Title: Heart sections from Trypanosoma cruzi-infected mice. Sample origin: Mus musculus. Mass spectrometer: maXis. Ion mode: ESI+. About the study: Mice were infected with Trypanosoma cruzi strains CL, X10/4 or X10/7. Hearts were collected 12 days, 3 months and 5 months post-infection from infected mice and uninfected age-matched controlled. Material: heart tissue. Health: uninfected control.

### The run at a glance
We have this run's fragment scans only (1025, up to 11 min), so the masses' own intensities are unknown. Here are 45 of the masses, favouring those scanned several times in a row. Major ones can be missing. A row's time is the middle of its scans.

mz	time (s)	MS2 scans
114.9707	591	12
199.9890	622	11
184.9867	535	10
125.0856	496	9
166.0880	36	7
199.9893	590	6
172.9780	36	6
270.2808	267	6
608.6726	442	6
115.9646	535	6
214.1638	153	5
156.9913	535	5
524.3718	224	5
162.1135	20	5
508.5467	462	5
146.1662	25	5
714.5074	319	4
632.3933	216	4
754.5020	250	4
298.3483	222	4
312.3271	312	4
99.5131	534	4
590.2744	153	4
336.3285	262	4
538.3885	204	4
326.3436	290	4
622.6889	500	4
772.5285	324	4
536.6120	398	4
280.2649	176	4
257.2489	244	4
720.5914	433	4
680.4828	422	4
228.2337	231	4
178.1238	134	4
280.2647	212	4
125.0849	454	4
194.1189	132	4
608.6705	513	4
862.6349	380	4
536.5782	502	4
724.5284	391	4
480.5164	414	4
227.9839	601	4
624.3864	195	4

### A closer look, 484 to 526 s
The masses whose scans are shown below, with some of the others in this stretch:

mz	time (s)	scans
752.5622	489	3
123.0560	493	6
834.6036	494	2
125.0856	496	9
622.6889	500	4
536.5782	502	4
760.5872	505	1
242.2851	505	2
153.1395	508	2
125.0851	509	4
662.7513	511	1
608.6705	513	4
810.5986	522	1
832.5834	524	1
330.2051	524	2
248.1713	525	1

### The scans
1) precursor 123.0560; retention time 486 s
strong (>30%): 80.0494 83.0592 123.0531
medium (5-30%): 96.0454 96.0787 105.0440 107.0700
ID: [M+H]+ of C6H6N2O; a weak lead is Nicotinamide, NC(=O)c1cccnc1 or something close to it.
Peak formulas, by exact mass:
80.0494: C5H6N+ (loss of HNCO)
96.0454: C5H6NO+ (loss of HCN)
105.0440: C6H5N2+ (loss of H2O)
Ranked candidates for C6H6N2O [M+H]+:
Nicotinamide, NC(=O)c1cccnc1: 0.39
Isonicotinamide, NC(=O)c1ccncc1: 0.03
2,4-diazabicyclo[4.2.0]octa-1(6),4-dien-3-one, O=c1ncc2c([nH]1)CC2: 0.03
something else: 0.55

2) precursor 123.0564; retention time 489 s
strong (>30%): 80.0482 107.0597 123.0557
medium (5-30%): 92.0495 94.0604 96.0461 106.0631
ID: [M+H]+ of C6H6N2O, probably Nicotinamide, NC(=O)c1cccnc1. Likely class: Pyridines and derivatives. A better scan would help confirm this.
Peak formulas, by exact mass:
80.0482: C5H6N+ (loss of HNCO)
96.0461: C5H6NO+ (loss of HCN)
123.0557: C6H7N2O+ precursor
Ranked candidates for C6H6N2O [M+H]+:
Nicotinamide, NC(=O)c1cccnc1: 0.84
something else: 0.16

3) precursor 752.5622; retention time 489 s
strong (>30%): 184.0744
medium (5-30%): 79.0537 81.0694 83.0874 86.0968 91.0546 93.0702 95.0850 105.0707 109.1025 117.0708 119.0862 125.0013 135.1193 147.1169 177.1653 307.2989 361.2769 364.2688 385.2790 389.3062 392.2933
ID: Ion formula probably C43H79NO7P+.
Peak formulas, by exact mass:
79.0537: C6H7+
81.0694: C6H9+
83.0874: C6H11+
86.0968: C5H12N+
91.0546: C7H7+
93.0702: C7H9+
95.0850: C7H11+
105.0707: C8H9+
109.1025: C8H13+
117.0708: C9H9+
119.0862: C9H11+
147.1169: C11H15+
177.1653: C13H21+
307.2989: C21H39O+
389.3062: C25H41O3+

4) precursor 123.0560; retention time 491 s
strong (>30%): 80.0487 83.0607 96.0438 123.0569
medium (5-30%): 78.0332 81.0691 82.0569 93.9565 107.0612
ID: [M+H]+ of C6H6N2O, probably Nicotinamide, NC(=O)c1cccnc1. Likely class: Pyridines and derivatives.
Peak formulas, by exact mass:
78.0332: C5H4N+ (loss of CH3NO)
80.0487: C5H6N+ (loss of HNCO)
96.0438: C5H6NO+ (loss of HCN)
123.0569: C6H7N2O+ precursor
Ranked candidates for C6H6N2O [M+H]+:
Nicotinamide, NC(=O)c1cccnc1: 0.89
something else: 0.11

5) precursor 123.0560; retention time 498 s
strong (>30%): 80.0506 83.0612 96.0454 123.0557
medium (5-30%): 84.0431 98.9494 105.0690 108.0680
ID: [M+H]+ of C6H6N2O, probably Nicotinamide, NC(=O)c1cccnc1. Likely class: Pyridines and derivatives.
Peak formulas, by exact mass:
80.0506: C5H6N+ (loss of HNCO)
84.0431: C4H6NO+ (loss of C2HN)
96.0454: C5H6NO+ (loss of HCN)
123.0557: C6H7N2O+ precursor
Ranked candidates for C6H6N2O [M+H]+:
Nicotinamide, NC(=O)c1cccnc1: 0.85
Isonicotinamide, NC(=O)c1ccncc1: 0.06
something else: 0.09

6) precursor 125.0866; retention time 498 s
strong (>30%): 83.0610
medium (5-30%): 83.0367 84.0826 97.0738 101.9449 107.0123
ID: By mass alone: 84.0826 C5H10N+. Commonly read as 84.0826 (lysine or pipecolate immonium), though other structures fit. No confident formula. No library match.

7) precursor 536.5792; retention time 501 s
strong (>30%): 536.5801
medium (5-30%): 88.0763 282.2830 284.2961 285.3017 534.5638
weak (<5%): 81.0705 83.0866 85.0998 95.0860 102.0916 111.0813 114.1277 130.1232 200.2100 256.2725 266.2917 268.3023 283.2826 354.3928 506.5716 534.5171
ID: Likely formula C36H73NO ([M+H]+, ion C36H74NO+). Likely class: Fatty Acyls.
Peak formulas, by exact mass:
81.0705: C6H9+
83.0866: C6H11+
85.0998: C6H13+
88.0763: C4H10NO+
95.0860: C7H11+
102.0916: C5H12NO+
111.0813: C7H11O+
114.1277: C7H16N+
130.1232: C7H16NO+
268.3023: C18H38N+
284.2961: C18H38NO+
506.5716: C35H72N+ (loss of CH2O)
536.5801: C36H74NO+ precursor
Ranked candidates for C36H73NO [M+H]+:
N-octadecyloctadecanamide, CCCCCCCCCCCCCCCCCCNC(=O)CCCCCCCCCCCCCCCCC: 0.38
16-methyl-N-(16-methylheptadecyl)heptadecanamide, CC(C)CCCCCCCCCCCCCCCNC(=O)CCCCCCCCCCCCCCC(C)C: 0.04
something else: 0.58

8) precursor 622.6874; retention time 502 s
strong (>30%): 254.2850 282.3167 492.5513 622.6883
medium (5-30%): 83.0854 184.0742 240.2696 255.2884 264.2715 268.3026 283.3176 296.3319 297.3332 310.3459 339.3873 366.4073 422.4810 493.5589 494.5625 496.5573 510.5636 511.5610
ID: Ion formula C42H88NO+; adduct and structure open.
Peak formulas, by exact mass:
83.0854: C6H11+
240.2696: C16H34N+
254.2850: C17H36N+
268.3026: C18H38N+
282.3167: C19H40N+
296.3319: C20H42N+
310.3459: C21H44N+
366.4073: C25H52N+
492.5513: C34H70N+
494.5625: C34H72N+
510.5636: C34H72NO+
622.6883: C42H88NO+ precursor

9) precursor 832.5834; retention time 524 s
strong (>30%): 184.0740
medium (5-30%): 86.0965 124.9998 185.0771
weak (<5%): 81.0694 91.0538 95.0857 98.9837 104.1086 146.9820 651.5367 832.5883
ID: Likely formula C48H82NO8P ([M+H]+, ion C48H83NO8P+). Likely class: Glycerophospholipids.
Peak formulas, by exact mass:
86.0965: C5H12N+
832.5883: C48H83NO8P+ precursor

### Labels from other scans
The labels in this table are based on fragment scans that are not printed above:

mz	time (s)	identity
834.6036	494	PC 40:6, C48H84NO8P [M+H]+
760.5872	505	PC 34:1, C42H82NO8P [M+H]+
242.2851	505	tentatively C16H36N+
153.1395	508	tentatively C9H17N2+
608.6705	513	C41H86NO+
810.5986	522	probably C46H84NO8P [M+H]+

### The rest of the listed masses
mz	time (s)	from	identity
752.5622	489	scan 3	tentatively C43H79NO7P+
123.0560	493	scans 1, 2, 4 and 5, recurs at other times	likely Nicotinamide, C6H6N2O [M+H]+ (perhaps background, or a peak's tail)
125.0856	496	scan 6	not assigned
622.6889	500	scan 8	C42H88NO+
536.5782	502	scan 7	probably C36H73NO [M+H]+
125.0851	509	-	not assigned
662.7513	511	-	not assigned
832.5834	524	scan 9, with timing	probably C48H82NO8P [M+H]+, though it may just be [M+Na]+ of the molecule that gives 810.5986 (C46H84NO8P)
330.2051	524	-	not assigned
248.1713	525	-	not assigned